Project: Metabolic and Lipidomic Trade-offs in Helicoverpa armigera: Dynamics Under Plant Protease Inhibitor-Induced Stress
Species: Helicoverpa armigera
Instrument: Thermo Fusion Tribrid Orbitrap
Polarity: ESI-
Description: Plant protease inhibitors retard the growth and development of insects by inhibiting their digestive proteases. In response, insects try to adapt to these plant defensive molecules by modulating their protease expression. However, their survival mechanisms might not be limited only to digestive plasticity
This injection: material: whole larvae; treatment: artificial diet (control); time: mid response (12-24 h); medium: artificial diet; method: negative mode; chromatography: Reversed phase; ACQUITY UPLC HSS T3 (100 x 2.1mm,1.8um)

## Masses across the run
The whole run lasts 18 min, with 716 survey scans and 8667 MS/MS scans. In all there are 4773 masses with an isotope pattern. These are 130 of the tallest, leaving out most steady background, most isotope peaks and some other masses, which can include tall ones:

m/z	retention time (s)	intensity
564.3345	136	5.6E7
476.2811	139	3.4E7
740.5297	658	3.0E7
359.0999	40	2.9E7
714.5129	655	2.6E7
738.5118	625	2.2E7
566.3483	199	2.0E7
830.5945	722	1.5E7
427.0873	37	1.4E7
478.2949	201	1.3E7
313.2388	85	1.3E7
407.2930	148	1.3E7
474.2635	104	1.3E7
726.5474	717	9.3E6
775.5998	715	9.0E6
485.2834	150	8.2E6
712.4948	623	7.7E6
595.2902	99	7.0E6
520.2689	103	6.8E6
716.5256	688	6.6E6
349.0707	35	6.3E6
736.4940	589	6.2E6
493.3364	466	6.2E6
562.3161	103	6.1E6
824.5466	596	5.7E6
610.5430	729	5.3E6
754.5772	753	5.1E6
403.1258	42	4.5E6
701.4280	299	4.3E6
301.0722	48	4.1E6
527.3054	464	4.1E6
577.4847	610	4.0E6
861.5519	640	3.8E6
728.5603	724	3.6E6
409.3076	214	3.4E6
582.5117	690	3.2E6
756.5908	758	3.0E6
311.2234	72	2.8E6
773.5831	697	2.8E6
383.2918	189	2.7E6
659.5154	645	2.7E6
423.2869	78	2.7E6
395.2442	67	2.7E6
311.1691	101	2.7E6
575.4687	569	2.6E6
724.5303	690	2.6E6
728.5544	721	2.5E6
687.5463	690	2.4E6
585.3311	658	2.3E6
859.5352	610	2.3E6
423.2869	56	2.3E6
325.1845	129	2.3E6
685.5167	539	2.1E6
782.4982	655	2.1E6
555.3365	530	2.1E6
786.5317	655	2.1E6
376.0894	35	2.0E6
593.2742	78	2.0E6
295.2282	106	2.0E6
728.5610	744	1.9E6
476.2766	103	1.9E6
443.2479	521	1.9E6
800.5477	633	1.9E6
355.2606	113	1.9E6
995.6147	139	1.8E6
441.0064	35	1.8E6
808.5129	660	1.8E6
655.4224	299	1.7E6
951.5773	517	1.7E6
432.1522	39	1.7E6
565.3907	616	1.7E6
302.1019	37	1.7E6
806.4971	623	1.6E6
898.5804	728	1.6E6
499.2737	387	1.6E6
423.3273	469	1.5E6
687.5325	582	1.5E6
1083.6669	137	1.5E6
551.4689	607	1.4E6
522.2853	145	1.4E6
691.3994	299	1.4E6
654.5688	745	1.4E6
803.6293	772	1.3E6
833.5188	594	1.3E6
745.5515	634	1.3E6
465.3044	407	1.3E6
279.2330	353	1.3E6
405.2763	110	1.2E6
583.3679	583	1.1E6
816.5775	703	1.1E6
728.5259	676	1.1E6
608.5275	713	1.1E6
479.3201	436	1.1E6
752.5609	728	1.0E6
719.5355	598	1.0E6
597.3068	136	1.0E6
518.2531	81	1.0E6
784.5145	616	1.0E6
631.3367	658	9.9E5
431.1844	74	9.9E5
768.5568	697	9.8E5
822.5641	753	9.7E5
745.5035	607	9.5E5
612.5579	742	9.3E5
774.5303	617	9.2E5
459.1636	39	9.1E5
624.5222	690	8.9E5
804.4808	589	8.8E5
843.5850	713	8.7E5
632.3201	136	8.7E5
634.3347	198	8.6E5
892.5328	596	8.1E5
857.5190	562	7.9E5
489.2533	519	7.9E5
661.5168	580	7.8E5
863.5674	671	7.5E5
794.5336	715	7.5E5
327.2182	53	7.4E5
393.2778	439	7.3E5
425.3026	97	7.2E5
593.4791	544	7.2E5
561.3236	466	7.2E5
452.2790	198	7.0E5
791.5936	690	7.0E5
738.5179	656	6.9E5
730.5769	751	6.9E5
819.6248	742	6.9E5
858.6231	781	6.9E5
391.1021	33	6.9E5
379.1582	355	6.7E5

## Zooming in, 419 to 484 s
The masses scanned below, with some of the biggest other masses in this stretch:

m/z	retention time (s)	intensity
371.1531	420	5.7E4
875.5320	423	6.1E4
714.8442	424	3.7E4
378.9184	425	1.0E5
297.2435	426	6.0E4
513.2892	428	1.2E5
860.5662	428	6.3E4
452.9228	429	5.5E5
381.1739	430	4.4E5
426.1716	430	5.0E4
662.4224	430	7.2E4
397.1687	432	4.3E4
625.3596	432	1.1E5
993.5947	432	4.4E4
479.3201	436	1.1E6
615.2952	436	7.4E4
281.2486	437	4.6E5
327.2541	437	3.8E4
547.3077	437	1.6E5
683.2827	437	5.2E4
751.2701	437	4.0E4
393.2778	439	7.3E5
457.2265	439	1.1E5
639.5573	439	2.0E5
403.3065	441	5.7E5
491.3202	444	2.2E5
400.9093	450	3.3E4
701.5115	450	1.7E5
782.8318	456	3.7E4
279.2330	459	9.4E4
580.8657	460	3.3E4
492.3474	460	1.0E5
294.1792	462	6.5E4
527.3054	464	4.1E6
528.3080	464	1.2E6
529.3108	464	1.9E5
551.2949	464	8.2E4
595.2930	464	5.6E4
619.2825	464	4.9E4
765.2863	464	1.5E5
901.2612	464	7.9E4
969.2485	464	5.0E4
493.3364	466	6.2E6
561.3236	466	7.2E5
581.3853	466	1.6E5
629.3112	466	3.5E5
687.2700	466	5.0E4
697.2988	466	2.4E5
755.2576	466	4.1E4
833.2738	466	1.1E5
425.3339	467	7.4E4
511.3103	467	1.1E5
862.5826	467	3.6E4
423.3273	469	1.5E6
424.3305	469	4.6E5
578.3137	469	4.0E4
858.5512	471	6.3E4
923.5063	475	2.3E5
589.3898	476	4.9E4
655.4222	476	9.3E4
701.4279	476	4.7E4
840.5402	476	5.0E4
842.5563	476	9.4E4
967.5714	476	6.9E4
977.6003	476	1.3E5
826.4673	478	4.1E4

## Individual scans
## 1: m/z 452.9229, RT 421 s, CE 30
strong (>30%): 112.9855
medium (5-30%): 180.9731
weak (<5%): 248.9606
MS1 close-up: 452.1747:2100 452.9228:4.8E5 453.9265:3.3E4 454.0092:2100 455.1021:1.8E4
Reads as salt cluster ion (C7H7O14Na6-). Estimated probability 0.96.

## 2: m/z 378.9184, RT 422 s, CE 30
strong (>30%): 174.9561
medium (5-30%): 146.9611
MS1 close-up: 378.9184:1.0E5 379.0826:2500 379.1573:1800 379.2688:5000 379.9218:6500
Likely inorganic or metal-containing ion. Estimated probability 0.65.

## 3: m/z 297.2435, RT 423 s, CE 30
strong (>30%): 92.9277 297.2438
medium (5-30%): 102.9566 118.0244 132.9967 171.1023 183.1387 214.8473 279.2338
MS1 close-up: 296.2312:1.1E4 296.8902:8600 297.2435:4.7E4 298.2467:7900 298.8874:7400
Tentative composition C18H33O3-.

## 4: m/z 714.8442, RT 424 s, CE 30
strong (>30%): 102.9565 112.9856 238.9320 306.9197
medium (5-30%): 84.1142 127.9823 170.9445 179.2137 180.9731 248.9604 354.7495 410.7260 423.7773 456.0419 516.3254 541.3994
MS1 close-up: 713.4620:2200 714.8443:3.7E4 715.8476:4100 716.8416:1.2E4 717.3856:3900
Reads as salt cluster ion (C10H10O20ClNa10-). Estimated probability 0.77.

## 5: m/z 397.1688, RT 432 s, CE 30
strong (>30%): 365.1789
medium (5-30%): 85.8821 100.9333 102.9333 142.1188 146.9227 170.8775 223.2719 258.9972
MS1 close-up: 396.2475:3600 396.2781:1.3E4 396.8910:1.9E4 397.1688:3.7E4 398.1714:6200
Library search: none. Formula candidates: C20H29O6S-, score 0.15.

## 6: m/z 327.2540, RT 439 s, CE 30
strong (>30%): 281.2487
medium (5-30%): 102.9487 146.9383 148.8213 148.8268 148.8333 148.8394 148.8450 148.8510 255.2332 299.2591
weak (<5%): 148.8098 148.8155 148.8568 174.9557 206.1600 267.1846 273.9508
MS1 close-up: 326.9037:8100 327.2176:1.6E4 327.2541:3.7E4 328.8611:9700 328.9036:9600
Tentative composition C19H35O4-. This ion alone may not settle the call. Estimated probability 0.74.
Peak assignments: 299.2591: C18H35O3- (loss of CO); 281.2487: C18H33O2- (loss of CH2O2); 255.2332: C16H31O2- (loss of C3H4O2)

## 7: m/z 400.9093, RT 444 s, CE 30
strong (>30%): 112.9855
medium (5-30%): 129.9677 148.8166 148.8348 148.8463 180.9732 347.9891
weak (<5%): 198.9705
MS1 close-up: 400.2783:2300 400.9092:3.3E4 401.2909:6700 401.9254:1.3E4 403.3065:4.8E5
Likely inorganic or metal-containing ion. Estimated probability 0.80.

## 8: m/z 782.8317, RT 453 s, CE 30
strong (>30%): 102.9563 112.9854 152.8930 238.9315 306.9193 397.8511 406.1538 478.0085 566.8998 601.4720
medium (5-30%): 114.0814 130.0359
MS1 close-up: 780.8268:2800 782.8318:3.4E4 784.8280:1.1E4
Reads as salt cluster ion (C11H11O22ClNa11-). A better scan would help confirm this. Estimated probability 0.90.

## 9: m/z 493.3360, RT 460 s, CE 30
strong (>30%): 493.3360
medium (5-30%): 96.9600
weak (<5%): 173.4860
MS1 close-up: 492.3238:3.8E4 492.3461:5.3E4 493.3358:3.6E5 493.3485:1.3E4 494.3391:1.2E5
Tentatively beta-Sitosteryl sulfate, CCC(CCC(C)C1CCC2C3CC=C4CC(OS(=O)(=O)O)CCC4(C)C3CCC12C)C(C)C or a related isomer (C29H50O4S, [M-H]-). A better scan would help confirm this. Estimated probability 0.62.
Possible structures for C29H50O4S [M-H]- (probability): beta-Sitosteryl sulfate, CCC(CCC(C)C1CCC2C3CC=C4CC(OS(=O)(=O)O)CCC4(C)C3CCC12C)C(C)C: 0.29; CCC(CCC(C)C1CCC2C3=CCC4CC(OS(=O)(=O)O)CCC4(C)C3CCC21C)C(C)C: 0.09; CC(C)CCCC(C)C1CCC2(C)C3CC=C4CC(OS(=O)(=O)O)CCC4(C)C3(C)CCC12C: 0.06; CCC(CCC(C)C1CCC2C3C=CC4CC(OS(=O)(=O)O)CCC4(C)C3CCC12C)C(C)C: 0.04; none of these: 0.52
Peak assignments: 493.3360: precursor; 96.9600: HO4S-

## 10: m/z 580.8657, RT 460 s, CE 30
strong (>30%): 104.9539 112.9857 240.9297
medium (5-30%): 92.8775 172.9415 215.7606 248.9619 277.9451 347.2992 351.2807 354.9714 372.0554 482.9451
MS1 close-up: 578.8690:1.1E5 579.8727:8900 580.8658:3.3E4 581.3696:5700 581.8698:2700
Likely inorganic or metal-containing ion. Estimated probability 0.80.

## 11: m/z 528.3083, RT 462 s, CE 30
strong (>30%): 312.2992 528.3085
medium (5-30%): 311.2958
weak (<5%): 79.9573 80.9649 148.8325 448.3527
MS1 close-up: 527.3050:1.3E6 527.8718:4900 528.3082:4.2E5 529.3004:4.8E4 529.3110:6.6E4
Tentative composition C28H47O7S-. What was isolated is the M+1 isotope of that ion.

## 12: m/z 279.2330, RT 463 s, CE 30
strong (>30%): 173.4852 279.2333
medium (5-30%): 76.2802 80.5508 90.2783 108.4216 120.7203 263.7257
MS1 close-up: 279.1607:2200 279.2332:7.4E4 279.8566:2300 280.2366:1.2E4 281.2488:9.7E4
Tentative composition C18H31O2-. A better scan would help confirm this.

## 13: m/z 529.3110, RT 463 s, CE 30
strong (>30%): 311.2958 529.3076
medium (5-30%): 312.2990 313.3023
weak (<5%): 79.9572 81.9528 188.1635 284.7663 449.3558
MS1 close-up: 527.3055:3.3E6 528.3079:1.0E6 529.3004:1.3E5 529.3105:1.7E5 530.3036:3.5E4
Tentative composition C28H47O7S-. What was isolated is the M+2 isotope of that ion. Estimated probability 0.56.

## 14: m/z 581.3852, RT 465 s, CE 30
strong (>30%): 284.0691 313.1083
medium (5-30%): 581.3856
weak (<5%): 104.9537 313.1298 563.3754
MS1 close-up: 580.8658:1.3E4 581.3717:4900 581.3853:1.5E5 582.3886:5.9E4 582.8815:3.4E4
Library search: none. Formula candidates: C28H59N2O6P2-, score 0.10.

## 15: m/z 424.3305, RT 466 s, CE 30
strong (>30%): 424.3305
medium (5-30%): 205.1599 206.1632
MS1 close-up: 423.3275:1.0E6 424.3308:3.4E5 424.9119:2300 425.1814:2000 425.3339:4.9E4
Ion C29H43O2-, likely [M-H]- of C29H44O2; structure open. What was isolated is the M+1 isotope of that ion. Estimated probability 0.83.

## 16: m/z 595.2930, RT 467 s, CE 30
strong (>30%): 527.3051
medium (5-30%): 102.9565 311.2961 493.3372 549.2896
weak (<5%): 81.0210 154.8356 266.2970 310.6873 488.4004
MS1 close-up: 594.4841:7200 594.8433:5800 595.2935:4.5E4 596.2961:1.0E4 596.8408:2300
Tentative composition C29H48NaO9S-. This ion alone may not settle the call. Estimated probability 0.80.
Peak assignments: 549.2896: C28H46NaO7S- (loss of CH2O2); 311.2961: C20H39O2-

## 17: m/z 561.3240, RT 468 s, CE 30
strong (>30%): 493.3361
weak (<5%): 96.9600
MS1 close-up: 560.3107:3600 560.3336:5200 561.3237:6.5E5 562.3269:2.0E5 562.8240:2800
Elutes with scan 9, and the two masses fit one molecule, C29H50O4S, as [M-H]- there and [M-H+HCOONa]- here. Tentatively beta-Sitosteryl sulfate, CCC(CCC(C)C1CCC2C3CC=C4CC(OS(=O)(=O)O)CCC4(C)C3CCC12C)C(C)C or a related isomer (C29H50O4S, [M-H+HCOONa]-). This ion alone may not settle the call. Estimated probability 0.62.

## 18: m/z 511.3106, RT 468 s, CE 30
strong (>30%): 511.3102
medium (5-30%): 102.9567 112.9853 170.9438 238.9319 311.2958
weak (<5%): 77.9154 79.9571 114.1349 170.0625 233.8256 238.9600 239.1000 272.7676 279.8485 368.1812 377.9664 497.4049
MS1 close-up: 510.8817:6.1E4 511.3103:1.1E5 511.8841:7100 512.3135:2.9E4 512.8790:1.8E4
Tentative composition C28H47O6S-. This ion alone may not settle the call.

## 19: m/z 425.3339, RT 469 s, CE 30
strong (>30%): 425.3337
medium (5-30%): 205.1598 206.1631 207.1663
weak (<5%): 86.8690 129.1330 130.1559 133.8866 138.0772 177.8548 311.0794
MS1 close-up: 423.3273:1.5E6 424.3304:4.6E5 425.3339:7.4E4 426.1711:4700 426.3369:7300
Tentative composition C29H43O2-. What was isolated is the M+2 isotope of that ion.

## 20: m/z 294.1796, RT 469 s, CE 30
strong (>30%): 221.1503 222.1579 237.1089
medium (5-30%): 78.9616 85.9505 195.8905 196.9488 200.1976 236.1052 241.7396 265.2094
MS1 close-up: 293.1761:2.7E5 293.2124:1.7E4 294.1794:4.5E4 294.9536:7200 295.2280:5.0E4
Composition C17H25O4-; not identified further. What was isolated is the M+1 isotope of that ion.

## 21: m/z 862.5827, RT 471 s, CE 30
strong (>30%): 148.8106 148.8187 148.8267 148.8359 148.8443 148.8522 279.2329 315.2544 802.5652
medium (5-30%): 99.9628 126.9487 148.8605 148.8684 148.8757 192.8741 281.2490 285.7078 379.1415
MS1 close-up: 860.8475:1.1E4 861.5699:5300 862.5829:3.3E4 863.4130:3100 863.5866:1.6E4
Tentative composition C45H85NO12P-. Some main peaks are unassigned, so the spectrum may be mixed.

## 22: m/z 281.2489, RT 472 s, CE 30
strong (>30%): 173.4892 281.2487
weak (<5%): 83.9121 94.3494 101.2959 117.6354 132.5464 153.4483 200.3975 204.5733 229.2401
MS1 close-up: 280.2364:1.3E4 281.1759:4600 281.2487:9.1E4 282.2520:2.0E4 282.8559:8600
Tentative composition C18H33O2-. A better scan would help confirm this.

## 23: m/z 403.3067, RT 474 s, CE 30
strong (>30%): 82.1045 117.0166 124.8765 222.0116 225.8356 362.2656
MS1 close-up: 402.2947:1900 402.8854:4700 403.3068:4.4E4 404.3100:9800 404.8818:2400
Tentative composition C22H43O6-. Some main peaks are unassigned, so the spectrum may be mixed.

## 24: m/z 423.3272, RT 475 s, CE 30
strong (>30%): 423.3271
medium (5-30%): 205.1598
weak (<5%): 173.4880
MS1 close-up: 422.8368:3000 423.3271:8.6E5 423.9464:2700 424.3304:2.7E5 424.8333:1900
Ion C29H43O2-, likely [M-H]- of C29H44O2; structure open. A better scan would help confirm this. Estimated probability 0.83.
Possible structures for C29H44O2 [M-H]- (probability): CC(C)(C)c1cc(Cc2cc(C(C)(C)C)cc(C(C)(C)C)c2O)c(O)c(C(C)(C)C)c1: 0.12; Antioxidant 702, CC(C)(C)c1cc(Cc2cc(C(C)(C)C)c(O)c(C(C)(C)C)c2)cc(C(C)(C)C)c1O: 0.08; 2,6-dibutyl-4-[(2,6-dibutyl-4-hydroxyphenyl)methyl]phenol, CCCCc1cc(Cc2c(CCCC)cc(O)cc2CCCC)cc(CCCC)c1O: 0.06; CCCCCCCc1cc(C)cc(Cc2cc(C)cc(CCCCCCC)c2O)c1O: 0.05; none of these: 0.69
Peak assignments: 423.3271: precursor; 205.1598: C14H21O-

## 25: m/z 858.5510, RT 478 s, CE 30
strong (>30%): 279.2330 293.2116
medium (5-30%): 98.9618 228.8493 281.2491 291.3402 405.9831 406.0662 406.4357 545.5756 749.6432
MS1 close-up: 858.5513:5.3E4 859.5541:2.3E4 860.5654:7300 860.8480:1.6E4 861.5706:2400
Tentative composition C45H81NO12P-. A better scan would help confirm this. Estimated probability 0.77.
Peak assignments: 293.2116: C18H29O3-; 281.2491: C18H33O2-; 279.2330: C18H31O2-

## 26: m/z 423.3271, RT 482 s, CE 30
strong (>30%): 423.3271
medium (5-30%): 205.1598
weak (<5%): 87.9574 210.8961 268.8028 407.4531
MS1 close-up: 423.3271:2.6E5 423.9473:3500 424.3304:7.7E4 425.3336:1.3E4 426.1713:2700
Ion C29H43O2-, likely [M-H]- of C29H44O2; structure open. Estimated probability 0.87. Class: Benzene and substituted derivatives.
Possible structures for C29H44O2 [M-H]- (probability): CC(C)(C)c1cc(Cc2cc(C(C)(C)C)cc(C(C)(C)C)c2O)c(O)c(C(C)(C)C)c1: 0.14; Antioxidant 702, CC(C)(C)c1cc(Cc2cc(C(C)(C)C)c(O)c(C(C)(C)C)c2)cc(C(C)(C)C)c1O: 0.09; CC(C)(C)CC(C)(C)c1ccc(O)c(Cc2cc(C(C)(C)CC(C)(C)C)ccc2O)c1: 0.07; CCCCCCCc1cc(C)cc(Cc2cc(C)cc(CCCCCCC)c2O)c1O: 0.05; none of these: 0.65
Peak assignments: 423.3271: precursor; 205.1598: C14H21O-

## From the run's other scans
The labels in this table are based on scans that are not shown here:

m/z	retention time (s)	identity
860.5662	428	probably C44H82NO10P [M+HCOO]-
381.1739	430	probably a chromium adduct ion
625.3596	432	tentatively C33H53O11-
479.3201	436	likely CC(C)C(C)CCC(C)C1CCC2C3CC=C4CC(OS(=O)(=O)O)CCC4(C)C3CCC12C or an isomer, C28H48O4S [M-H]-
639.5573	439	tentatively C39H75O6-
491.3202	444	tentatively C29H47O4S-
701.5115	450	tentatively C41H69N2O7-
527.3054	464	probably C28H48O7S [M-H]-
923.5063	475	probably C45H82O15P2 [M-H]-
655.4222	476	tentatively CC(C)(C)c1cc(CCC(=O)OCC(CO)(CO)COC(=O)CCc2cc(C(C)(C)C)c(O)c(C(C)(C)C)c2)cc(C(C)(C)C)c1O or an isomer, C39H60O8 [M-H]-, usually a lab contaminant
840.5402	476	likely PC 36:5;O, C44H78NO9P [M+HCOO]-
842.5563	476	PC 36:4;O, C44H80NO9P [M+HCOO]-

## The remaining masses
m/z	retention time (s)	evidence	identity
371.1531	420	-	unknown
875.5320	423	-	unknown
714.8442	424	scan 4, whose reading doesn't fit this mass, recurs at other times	unknown (perhaps background, or a peak's tail)
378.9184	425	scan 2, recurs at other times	probably an inorganic or metal-containing ion (perhaps background, or a peak's tail)
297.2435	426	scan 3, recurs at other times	tentatively C18H33O3- (perhaps background, or a peak's tail)
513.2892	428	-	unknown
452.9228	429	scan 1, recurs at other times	probably a salt cluster ion (perhaps background, or a peak's tail)
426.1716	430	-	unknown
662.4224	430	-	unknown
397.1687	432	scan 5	unknown
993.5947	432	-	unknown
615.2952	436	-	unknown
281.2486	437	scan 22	tentatively C18H33O2-
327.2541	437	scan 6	tentatively C19H35O4-
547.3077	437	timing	probably [M-H+HCOONa]- of the molecule that gives 479.3201 (C28H48O4S)
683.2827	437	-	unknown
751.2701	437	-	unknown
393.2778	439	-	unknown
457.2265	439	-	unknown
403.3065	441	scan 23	tentatively C22H43O6- (the spectrum may be mixed)
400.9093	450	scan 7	probably an inorganic or metal-containing ion
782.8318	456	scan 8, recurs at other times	probably a salt cluster ion (perhaps background, or a peak's tail)
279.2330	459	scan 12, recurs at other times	tentatively C18H31O2- (perhaps background, or a peak's tail)
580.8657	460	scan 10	probably an inorganic or metal-containing ion
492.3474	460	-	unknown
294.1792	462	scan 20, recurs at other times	perhaps an isotope peak of C17H25O4- (perhaps background, or a peak's tail)
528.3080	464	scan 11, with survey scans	probably an isotope peak of 527.3054
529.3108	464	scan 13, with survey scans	probably an isotope peak of 527.3054
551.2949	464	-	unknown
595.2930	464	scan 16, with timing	probably [M-H+HCOONa]- of the molecule that gives 527.3054 (C28H48O7S)
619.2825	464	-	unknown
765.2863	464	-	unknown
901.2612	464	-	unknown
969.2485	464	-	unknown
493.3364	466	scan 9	tentatively beta-Sitosteryl sulfate or an isomer, C29H50O4S [M-H]-
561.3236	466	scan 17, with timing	probably [M-H+HCOONa]- of the molecule that gives 493.3364 (tentatively beta-Sitosteryl sulfate or an isomer)
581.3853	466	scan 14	unknown
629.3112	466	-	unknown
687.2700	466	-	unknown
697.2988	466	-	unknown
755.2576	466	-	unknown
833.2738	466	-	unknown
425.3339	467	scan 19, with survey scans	probably an isotope peak of 423.3273
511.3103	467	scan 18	tentatively C28H47O6S-
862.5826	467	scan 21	tentatively C45H85NO12P- (the spectrum may be mixed)
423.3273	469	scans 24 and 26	probably C29H44O2 [M-H]-
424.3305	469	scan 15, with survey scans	probably an isotope peak of 423.3273
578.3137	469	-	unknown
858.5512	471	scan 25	tentatively C45H81NO12P-
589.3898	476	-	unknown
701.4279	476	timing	probably [M+HCOO]- of the molecule that gives 655.4222 (C39H60O8), usually a lab contaminant
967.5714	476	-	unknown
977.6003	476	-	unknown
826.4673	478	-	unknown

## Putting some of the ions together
- At 436 s, 2 masses probably come from one molecule, likely CC(C)C(C)CCC(C)C1CCC2C3CC=C4CC(OS(=O)(=O)O)CCC4(C)C3CCC12C or an isomer (C28H48O4S): 479.3201 [M-H]- and 547.3077 [M-H+HCOONa]-.
- At 464 s, 2 masses probably come from one molecule, C28H48O7S: 527.3054 [M-H]- and 595.2930 [M-H+HCOONa]-.
- At 466 s, 2 masses probably come from one molecule, tentatively beta-Sitosteryl sulfate or an isomer (C29H50O4S): 493.3364 [M-H]- and 561.3236 [M-H+HCOONa]-.
- At 476 s, 2 masses probably come from one molecule, tentatively CC(C)(C)c1cc(CCC(=O)OCC(CO)(CO)COC(=O)CCc2cc(C(C)(C)C)c(O)c(C(C)(C)C)c2)cc(C(C)(C)C)c1O or an isomer (C39H60O8), usually a lab contaminant: 655.4222 [M-H]- and 701.4279 [M+HCOO]-.